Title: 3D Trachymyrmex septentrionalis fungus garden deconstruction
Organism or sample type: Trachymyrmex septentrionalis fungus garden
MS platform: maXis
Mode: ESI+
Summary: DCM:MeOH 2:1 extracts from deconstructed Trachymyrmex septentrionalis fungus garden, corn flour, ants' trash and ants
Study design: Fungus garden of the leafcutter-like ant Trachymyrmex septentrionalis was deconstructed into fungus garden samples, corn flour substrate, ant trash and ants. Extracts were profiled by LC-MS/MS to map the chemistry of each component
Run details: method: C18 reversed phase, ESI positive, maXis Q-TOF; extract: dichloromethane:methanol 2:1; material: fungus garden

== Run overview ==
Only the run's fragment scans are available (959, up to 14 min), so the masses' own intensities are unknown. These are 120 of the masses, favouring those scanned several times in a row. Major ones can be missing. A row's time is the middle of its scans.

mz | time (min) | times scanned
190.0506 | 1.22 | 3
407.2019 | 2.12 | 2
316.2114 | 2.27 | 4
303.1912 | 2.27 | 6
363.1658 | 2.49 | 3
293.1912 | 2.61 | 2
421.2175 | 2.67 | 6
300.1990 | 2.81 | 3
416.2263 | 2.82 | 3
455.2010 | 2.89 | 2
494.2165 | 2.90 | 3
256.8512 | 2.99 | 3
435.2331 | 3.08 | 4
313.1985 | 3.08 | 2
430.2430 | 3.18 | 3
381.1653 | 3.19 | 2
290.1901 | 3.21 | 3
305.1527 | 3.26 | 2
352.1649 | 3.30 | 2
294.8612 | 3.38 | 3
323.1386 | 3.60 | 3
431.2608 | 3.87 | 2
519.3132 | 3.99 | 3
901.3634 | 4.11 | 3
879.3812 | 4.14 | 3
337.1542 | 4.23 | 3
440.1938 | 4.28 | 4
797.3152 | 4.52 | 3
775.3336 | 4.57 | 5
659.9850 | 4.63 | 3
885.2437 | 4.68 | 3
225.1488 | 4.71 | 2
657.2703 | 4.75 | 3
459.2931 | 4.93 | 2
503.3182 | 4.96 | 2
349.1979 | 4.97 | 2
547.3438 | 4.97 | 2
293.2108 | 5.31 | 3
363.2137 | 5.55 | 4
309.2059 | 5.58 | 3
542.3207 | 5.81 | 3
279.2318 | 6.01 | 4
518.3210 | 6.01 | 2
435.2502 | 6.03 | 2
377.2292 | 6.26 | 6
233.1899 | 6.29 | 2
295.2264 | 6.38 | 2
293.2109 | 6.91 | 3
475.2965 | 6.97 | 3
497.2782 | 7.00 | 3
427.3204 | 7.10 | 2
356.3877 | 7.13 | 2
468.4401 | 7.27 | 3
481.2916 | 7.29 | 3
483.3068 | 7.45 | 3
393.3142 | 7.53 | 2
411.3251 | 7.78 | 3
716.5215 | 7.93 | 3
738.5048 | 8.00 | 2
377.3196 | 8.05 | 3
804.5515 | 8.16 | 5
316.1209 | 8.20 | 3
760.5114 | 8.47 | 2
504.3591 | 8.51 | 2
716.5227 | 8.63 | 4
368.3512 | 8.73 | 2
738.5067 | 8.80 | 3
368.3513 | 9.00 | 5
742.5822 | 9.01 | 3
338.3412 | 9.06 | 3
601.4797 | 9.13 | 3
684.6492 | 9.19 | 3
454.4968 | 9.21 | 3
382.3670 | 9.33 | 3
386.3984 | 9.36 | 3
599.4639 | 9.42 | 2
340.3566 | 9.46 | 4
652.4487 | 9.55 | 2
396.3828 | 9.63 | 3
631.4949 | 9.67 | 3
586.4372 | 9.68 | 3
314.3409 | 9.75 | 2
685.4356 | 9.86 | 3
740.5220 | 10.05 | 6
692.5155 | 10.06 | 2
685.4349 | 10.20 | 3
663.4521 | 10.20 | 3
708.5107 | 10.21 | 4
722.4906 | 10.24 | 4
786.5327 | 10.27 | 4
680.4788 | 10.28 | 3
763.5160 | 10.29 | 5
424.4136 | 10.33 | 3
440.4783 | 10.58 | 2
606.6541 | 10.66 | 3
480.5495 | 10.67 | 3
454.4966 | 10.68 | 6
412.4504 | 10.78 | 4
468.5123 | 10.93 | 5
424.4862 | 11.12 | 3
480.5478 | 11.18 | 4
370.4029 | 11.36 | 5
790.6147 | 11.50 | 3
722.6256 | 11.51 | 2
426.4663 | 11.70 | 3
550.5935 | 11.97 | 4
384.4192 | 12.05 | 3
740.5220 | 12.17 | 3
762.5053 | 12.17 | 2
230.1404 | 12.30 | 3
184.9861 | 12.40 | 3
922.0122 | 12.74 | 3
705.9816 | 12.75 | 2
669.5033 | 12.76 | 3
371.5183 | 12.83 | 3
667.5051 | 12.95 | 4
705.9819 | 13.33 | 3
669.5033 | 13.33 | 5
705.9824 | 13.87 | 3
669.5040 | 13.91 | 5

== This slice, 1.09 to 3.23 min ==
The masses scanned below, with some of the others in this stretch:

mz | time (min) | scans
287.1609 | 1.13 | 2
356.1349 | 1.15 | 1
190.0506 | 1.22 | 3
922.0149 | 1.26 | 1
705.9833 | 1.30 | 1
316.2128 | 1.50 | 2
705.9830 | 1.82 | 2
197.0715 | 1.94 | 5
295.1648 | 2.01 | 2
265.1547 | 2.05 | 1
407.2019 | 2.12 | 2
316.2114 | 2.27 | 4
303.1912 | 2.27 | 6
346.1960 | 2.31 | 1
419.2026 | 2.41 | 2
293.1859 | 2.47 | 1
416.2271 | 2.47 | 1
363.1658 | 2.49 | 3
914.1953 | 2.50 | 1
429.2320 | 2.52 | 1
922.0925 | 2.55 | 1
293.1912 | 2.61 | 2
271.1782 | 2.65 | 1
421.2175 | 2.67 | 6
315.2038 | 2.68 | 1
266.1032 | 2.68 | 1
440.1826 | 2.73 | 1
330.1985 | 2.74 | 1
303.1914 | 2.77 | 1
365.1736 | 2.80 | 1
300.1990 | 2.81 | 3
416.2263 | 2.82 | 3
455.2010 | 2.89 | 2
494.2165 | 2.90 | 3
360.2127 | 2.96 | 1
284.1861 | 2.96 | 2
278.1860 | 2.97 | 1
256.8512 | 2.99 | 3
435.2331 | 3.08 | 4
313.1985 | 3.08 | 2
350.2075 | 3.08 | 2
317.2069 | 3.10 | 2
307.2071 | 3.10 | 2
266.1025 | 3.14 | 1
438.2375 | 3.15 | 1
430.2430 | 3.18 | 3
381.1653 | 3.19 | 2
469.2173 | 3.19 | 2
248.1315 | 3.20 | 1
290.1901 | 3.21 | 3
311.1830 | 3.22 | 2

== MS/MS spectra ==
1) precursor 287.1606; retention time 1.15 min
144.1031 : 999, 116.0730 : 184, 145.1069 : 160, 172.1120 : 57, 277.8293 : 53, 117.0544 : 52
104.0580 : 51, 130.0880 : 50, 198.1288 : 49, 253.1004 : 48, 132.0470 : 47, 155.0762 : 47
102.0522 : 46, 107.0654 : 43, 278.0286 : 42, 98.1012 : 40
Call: Ion formula probably C13H23N2O5+. Likely class: Carboxylic acids and derivatives.
Peaks:
  117.0544: C5H9O3+
  144.1031: C7H14NO2+
  172.1120: C12H14N+

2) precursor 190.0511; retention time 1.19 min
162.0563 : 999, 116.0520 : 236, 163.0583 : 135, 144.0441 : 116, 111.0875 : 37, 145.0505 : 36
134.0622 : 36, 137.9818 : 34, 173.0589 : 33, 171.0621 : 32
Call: Tentatively Kynurenic acid, O=C(O)c1cc(=O)c2ccccc2[nH]1 (C10H7NO3, [M+H]+). This scan alone may not settle the call.
Candidates for C10H7NO3 [M+H]+, with the chance of each:
  Kynurenic acid, O=C(O)c1cc(=O)c2ccccc2[nH]1 (58%)
  8-hydroxy-2-quinolinecarboxylic acid, O=C(O)c1ccc2cccc(O)c2n1 (4%)
  other (38%)
Peaks:
  144.0441: C9H6NO+ (CH2O2 lost)
  162.0563: C9H8NO2+ (CO lost)

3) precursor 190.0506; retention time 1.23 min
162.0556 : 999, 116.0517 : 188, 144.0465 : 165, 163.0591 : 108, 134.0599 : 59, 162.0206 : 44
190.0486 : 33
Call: [M+H]+ of C10H7NO3, probably Kynurenic acid, O=C(O)c1cc(=O)c2ccccc2[nH]1. This scan alone may not settle the call.
Candidates for C10H7NO3 [M+H]+, with the chance of each:
  Kynurenic acid, O=C(O)c1cc(=O)c2ccccc2[nH]1 (72%)
  8-hydroxy-2-quinolinecarboxylic acid, O=C(O)c1ccc2cccc(O)c2n1 (4%)
  other (24%)
Peaks:
  134.0599: C8H8NO+ (C2O2 lost)
  162.0556: C9H8NO2+ (CO lost)
  190.0486: C10H8NO3+ precursor

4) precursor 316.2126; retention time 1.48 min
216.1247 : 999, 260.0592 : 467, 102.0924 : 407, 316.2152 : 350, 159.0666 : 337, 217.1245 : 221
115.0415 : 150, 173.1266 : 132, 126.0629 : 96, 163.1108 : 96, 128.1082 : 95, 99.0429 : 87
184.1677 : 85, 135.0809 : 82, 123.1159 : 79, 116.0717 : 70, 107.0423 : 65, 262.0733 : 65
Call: Ion formula probably C16H30NO5+.
Candidates for C16H29NO5 [M+H]+, with the chance of each:
  COC(=O)CCC(=O)OCCN1C(C)(C)CC(O)CC1(C)C (32%)
  C=C(CC(=O)OC)OOCCN1C(C)(C)CC(O)CC1(C)C (6%)
  other (62%)
Peaks:
  102.0924: C5H12NO+
  115.0415: C8H5N+•
  116.0717: C5H10NO2+
  128.1082: C7H14NO+
  135.0809: C9H11O+
  159.0666: C7H11O4+
  216.1247: C10H18NO4+
  217.1245: C14H17O2+
  316.2152: C16H30NO5+ precursor

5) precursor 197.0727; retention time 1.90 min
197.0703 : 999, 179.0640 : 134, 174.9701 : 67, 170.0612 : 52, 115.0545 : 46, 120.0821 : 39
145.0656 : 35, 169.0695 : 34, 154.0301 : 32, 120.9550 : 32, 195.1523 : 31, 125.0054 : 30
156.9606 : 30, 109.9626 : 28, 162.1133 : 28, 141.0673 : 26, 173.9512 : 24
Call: Precursor loses H2O to 179.0640. By mass alone: 120.0821 C8H10N+, 115.0545 C9H7+. No confident formula. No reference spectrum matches.

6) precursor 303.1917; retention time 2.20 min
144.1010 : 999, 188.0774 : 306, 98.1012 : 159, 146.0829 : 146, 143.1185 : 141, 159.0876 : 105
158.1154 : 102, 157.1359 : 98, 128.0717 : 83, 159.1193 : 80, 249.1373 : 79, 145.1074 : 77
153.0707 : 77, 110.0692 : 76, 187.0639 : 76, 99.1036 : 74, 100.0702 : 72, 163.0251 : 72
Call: Ion formula probably C14H27N2O5+. This scan alone may not settle the call.

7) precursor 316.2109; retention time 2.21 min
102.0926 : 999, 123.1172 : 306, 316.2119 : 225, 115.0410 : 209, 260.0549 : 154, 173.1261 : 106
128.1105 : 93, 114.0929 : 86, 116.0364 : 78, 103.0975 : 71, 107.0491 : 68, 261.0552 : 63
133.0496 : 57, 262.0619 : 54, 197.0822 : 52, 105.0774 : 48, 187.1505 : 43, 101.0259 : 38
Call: Ion formula probably C16H30NO5+. This scan alone may not settle the call.
Peaks:
  102.0926: C5H12NO+
  107.0491: C7H7O+
  115.0410: C8H5N+•
  123.1172: C9H15+
  133.0496: C5H9O4+
  316.2119: C16H30NO5+ precursor

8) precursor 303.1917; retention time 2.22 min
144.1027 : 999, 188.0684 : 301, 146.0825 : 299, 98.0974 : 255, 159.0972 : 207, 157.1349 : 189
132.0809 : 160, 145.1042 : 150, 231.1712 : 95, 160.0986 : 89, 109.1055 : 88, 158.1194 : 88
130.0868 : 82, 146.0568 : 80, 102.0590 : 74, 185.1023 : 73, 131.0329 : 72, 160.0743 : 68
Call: C14H27N2O5+; most likely C14H26N2O5 as [M+H]+. No structure assigned. This scan alone may not settle the call.
Peaks:
  98.0974: C6H12N+
  130.0868: C6H12NO2+
  132.0809: C9H10N+
  144.1027: C7H14NO2+
  146.0825: C6H12NO3+
  157.1349: C8H17N2O+
  231.1712: C11H23N2O3+ (C3H4O2 lost)

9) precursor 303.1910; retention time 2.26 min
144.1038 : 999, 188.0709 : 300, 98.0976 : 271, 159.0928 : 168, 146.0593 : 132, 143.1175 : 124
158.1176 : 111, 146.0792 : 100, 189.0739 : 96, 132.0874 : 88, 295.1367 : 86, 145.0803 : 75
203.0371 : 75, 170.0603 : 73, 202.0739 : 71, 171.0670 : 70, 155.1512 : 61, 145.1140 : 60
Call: Ion formula probably C14H27N2O5+. Much of the strong signal is not assigned to this ion.

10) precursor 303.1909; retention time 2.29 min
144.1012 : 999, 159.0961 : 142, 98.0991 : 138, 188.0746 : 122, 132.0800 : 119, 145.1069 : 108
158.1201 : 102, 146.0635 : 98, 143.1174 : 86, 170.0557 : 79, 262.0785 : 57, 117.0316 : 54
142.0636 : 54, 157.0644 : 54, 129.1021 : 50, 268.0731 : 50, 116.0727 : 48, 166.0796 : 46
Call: Ion formula C14H27N2O5+; adduct and structure open. This scan alone may not settle the call.

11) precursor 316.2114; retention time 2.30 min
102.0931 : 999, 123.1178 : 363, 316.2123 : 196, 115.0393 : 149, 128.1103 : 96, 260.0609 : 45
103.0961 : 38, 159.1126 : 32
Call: Ion formula C16H30NO5+; adduct and structure open. This scan alone may not settle the call. Much of the strong signal is not assigned to this ion.

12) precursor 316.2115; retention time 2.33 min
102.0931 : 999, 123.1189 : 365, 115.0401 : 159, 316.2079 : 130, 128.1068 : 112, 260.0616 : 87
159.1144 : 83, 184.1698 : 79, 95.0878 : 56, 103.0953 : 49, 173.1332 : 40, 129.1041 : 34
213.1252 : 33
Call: Ion formula C16H30NO5+; adduct and structure open. This scan alone may not settle the call. Much of the strong signal is not assigned to this ion.

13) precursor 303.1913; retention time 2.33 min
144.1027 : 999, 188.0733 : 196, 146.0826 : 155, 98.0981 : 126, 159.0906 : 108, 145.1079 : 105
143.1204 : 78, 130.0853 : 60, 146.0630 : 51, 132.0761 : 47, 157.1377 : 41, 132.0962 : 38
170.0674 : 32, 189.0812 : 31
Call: Ion formula probably C14H27N2O5+. Likely class: Carboxylic acids and derivatives.
Peaks:
  144.1027: C7H14NO2+
  146.0826: C6H12NO3+

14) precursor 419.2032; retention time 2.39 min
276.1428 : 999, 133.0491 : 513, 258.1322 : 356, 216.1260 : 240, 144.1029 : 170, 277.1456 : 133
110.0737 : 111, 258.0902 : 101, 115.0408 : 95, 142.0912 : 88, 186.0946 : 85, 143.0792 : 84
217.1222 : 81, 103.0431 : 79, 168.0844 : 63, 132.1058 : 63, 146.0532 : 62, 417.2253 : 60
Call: Precursor loses C8H13NO5 to 216.1260. By mass alone: 144.1029 C7H14NO2+. No confident formula. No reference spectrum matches.

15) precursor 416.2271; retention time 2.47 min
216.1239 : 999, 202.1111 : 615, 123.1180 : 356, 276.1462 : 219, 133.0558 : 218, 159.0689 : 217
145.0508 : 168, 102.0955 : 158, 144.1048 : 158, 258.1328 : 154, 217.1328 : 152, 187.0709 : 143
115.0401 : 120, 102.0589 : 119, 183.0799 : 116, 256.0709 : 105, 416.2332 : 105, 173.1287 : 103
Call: C20H34NO8+; most likely C20H33NO8 as [M+H]+. No structure assigned. This scan alone may not settle the call.
Candidates for C20H33NO8 [M+H]+, with the chance of each:
  COC(=O)CCC(=O)OCCN1C(C)(C)CC(OC(=O)CCC(=O)O)CC1(C)C (in silico) (14%)
  other (86%)
Peaks:
  115.0401: C5H7O3+
  123.1180: C9H15+
  145.0508: C6H9O4+
  159.0689: C10H9NO+•
  183.0799: C13H11O+
  216.1239: C10H18NO4+
  258.1328: C12H20NO5+
  276.1462: C12H22NO6+
  416.2332: C20H34NO8+ precursor

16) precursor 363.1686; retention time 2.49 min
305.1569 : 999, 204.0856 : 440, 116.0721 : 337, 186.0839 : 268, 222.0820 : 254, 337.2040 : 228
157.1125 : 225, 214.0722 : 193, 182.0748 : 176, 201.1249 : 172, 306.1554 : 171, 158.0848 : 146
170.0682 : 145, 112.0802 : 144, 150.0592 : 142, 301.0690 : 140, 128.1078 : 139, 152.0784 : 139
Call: By mass alone: 128.1078 C7H14NO+, 116.0721 C5H10NO2+. No confident formula. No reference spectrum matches.

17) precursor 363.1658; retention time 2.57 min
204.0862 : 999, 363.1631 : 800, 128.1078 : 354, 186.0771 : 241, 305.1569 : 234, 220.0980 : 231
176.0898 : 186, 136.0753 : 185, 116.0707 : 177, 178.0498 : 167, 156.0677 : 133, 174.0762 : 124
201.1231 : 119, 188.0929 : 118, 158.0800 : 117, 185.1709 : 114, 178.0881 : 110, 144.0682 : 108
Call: By mass alone: 128.1078 C7H14NO+, 116.0707 C5H10NO2+. Tentative formulas, best first: C17H23N4O5+, score 0.21. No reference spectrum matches.

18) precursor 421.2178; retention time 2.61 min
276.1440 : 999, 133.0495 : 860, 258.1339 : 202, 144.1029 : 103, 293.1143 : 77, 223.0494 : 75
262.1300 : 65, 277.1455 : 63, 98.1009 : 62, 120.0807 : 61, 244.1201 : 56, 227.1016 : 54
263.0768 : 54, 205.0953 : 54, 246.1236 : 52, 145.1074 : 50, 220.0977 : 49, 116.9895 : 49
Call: By mass alone: 144.1029 C7H14NO2+, 120.0807 C8H10N+. No confident formula. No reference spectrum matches.

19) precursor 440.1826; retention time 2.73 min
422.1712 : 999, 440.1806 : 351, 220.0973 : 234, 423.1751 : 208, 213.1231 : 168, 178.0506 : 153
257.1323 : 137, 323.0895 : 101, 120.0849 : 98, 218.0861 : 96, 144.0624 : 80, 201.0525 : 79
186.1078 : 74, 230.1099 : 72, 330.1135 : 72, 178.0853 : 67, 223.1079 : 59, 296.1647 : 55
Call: Ion formula probably C23H26N3O6+. This scan alone may not settle the call.
Peaks:
  178.0506: C9H8NO3+
  201.0525: C7H9N2O5+
  213.1231: C10H17N2O3+
  220.0973: C12H14NO3+
  223.1079: C11H15N2O3+
  257.1323: C20H17+
  296.1647: C19H22NO2+
  323.0895: C17H13N3O4+•
  330.1135: C21H16NO3+
  422.1712: C23H24N3O5+ (H2O lost)
  440.1806: C23H26N3O6+ precursor

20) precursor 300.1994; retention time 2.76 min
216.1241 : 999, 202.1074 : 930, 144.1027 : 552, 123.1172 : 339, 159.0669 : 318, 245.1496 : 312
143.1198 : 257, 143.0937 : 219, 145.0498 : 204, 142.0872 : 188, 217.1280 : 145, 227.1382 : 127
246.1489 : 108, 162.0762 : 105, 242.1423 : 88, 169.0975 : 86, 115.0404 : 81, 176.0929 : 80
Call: By mass alone: 142.0872 C7H12NO2+, 123.1172 C9H15+. No confident formula. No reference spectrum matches.

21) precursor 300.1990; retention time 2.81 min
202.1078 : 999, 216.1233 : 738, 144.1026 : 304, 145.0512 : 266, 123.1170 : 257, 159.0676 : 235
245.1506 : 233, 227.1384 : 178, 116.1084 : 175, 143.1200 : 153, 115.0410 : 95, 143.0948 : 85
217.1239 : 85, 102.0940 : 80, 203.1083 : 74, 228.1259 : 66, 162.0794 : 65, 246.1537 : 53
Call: By mass alone: 123.1170 C9H15+, 116.1084 C6H14NO+. No confident formula. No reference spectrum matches.

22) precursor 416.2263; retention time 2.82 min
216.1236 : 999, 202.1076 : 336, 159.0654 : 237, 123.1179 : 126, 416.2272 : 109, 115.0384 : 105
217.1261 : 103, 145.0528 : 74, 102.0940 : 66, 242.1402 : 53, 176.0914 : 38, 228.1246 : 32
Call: C20H34NO8+; most likely C20H33NO8 as [M+H]+. No structure assigned.
Candidates for C20H33NO8 [M+H]+, with the chance of each:
  COC(=O)CCC(=O)OCCN1C(C)(C)CC(OC(=O)CCC(=O)O)CC1(C)C (in silico) (17%)
  other (83%)
Peaks:
  115.0384: C5H7O3+
  123.1179: C9H15+
  159.0654: C7H11O4+
  202.1076: C9H16NO4+
  216.1236: C10H18NO4+
  242.1402: C12H20NO4+
  416.2272: C20H34NO8+ precursor

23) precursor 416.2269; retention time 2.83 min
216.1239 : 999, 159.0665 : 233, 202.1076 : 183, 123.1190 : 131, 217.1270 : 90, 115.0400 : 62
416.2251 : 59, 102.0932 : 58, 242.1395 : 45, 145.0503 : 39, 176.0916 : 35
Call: C20H34NO8+; most likely C20H33NO8 as [M+H]+. No structure assigned.
Candidates for C20H33NO8 [M+H]+, with the chance of each:
  COC(=O)CCC(=O)OCCN1C(C)(C)CC(OC(=O)CCC(=O)O)CC1(C)C (in silico) (17%)
  other (83%)
Peaks:
  115.0400: C5H7O3+
  159.0665: C7H11O4+
  202.1076: C9H16NO4+
  216.1239: C10H18NO4+
  242.1395: C12H20NO4+
  416.2251: C20H34NO8+ precursor

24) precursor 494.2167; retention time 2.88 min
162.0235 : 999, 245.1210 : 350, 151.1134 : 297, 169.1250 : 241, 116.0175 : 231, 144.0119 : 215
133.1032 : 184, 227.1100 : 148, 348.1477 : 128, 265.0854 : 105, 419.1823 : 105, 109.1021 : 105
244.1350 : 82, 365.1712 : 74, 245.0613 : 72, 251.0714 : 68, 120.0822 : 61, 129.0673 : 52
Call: C20H36N3O9S+; most likely C20H35N3O9S as [M+H]+. No structure assigned.
Candidates for C20H35N3O9S [M+H]+, with the chance of each:
  NC(CCC(=O)NC(CSC(CCCCCCCO)CC(=O)O)C(=O)NCC(=O)O)C(=O)O (in silico) (18%)
  other (82%)
Peaks:
  109.1021: C8H13+
  116.0175: C4H6NOS+
  120.0822: C8H10N+
  129.0673: C5H9N2O2+
  144.0119: C5H6NO2S+
  162.0235: C5H8NO3S+
  227.1100: C12H19O2S+
  244.1350: C15H18NO2+
  245.1210: C12H21O3S+
  365.1712: C18H25N2O6+

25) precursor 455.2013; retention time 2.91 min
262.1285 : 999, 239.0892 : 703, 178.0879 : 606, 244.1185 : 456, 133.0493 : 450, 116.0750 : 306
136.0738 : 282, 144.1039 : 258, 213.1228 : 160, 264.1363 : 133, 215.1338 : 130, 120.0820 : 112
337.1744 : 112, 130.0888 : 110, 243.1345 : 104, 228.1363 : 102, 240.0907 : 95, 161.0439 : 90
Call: By mass alone: 120.0820 C8H10N+. No confident formula. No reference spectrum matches.

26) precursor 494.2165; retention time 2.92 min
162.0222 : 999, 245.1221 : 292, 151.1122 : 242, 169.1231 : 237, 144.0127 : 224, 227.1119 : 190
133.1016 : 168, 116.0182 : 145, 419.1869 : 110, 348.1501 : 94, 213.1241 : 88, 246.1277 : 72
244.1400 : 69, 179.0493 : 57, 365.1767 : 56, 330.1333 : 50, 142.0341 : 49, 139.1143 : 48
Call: C20H36N3O9S+; most likely C20H35N3O9S as [M+H]+. No structure assigned.
Candidates for C20H35N3O9S [M+H]+, with the chance of each:
  NC(CCC(=O)NC(CSC(CCCCCCCO)CC(=O)O)C(=O)NCC(=O)O)C(=O)O (in silico) (18%)
  other (82%)
Peaks:
  133.1016: C10H13+
  142.0341: C2H8NO6+
  144.0127: C5H6NO2S+
  151.1122: C10H15O+
  162.0222: C5H8NO3S+
  169.1231: C10H17O2+
  213.1241: C10H17N2O3+
  245.1221: C12H21O3S+
  348.1501: C15H26NO6S+
  365.1767: C15H29N2O6S+
  419.1869: C18H31N2O7S+ (C2H5NO2 lost)

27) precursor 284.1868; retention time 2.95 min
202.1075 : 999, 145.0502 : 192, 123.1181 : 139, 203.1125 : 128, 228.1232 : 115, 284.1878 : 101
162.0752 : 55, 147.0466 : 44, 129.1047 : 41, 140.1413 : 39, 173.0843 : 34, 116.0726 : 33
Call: Ion formula probably C15H26NO4+. This scan alone may not settle the call.
Peaks:
  123.1181: C9H15+
  145.0502: C6H9O4+
  202.1075: C9H16NO4+ (C6H10 lost)
  228.1232: C11H18NO4+ (C4H8 lost)
  284.1878: C15H26NO4+ precursor

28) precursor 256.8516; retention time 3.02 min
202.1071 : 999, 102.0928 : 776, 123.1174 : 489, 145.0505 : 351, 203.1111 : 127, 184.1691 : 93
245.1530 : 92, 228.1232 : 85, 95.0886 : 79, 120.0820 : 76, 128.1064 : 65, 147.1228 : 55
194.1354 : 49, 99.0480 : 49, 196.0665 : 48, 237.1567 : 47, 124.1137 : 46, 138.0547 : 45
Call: No confident formula. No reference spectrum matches.

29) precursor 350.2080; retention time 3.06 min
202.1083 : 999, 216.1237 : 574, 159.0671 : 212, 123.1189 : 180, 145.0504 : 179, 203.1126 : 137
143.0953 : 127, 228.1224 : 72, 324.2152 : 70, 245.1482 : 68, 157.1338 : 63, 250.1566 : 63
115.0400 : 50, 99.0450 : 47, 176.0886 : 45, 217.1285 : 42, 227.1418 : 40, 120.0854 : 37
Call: Tentative formulas, best first: C16H33NO5P+, score 0.27. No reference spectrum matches.

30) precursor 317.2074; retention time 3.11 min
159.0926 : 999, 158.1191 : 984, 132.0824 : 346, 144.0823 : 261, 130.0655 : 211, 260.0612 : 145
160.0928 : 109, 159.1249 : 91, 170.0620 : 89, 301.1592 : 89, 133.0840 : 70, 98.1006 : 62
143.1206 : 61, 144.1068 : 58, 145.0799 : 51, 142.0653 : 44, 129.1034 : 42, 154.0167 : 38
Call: C15H29N2O5+; most likely C15H28N2O5 as [M+H]+. No structure assigned.
Peaks:
  129.1034: C6H13N2O+
  130.0655: C9H8N+
  142.0653: C10H8N+
  144.0823: C10H10N+
  158.1191: C8H16NO2+
  159.0926: C10H11N2+

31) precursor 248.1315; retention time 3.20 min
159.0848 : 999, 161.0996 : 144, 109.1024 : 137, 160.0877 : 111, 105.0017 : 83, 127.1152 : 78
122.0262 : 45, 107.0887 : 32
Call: Ion formula C11H22NO3S+; adduct and structure open.
Peaks:
  105.0017: C3H5O2S+
  109.1024: C8H13+
  159.0848: C8H15OS+ (C3H7NO2 lost)
  161.0996: C8H17OS+ (C3H5NO2 lost)

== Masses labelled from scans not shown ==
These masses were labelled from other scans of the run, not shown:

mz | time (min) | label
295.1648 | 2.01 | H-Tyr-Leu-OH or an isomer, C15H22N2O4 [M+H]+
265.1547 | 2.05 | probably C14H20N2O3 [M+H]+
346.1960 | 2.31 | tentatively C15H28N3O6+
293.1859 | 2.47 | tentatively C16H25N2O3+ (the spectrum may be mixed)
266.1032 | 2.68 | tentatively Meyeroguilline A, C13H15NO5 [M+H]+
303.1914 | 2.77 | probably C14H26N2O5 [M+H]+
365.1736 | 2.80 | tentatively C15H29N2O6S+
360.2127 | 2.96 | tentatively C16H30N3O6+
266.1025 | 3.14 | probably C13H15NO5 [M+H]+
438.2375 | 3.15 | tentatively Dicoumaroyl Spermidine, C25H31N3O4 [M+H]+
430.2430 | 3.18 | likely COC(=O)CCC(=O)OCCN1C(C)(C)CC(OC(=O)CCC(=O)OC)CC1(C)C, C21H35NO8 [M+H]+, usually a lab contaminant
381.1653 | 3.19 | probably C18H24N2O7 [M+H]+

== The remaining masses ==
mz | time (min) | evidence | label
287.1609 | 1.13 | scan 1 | tentatively C13H23N2O5+
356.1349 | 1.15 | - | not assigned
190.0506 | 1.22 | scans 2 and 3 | likely Kynurenic acid, C10H7NO3 [M+H]+
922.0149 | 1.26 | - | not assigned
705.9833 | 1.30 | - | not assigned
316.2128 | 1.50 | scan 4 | tentatively C16H30NO5+
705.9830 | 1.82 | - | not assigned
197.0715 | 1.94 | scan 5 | not assigned
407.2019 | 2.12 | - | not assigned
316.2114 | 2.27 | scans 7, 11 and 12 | tentatively C16H30NO5+
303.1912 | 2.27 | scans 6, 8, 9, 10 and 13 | probably C14H26N2O5 [M+H]+
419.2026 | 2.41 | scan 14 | not assigned
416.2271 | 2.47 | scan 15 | probably C20H33NO8 [M+H]+
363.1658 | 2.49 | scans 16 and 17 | not assigned
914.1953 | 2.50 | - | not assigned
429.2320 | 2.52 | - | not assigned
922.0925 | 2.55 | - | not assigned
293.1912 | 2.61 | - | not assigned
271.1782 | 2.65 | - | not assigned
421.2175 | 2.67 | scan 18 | not assigned
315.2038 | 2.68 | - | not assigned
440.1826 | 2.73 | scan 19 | tentatively C23H26N3O6+
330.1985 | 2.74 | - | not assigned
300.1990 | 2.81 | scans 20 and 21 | not assigned
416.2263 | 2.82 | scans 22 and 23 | probably C20H33NO8 [M+H]+
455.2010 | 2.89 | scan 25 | not assigned
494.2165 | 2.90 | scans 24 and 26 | probably C20H35N3O9S [M+H]+
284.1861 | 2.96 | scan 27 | tentatively C15H26NO4+
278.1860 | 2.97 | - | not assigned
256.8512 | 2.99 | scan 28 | not assigned
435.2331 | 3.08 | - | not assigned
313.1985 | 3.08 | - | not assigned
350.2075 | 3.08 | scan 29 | not assigned
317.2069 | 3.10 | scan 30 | probably C15H28N2O5 [M+H]+
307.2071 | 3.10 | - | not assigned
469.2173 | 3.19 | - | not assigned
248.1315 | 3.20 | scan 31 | C11H22NO3S+
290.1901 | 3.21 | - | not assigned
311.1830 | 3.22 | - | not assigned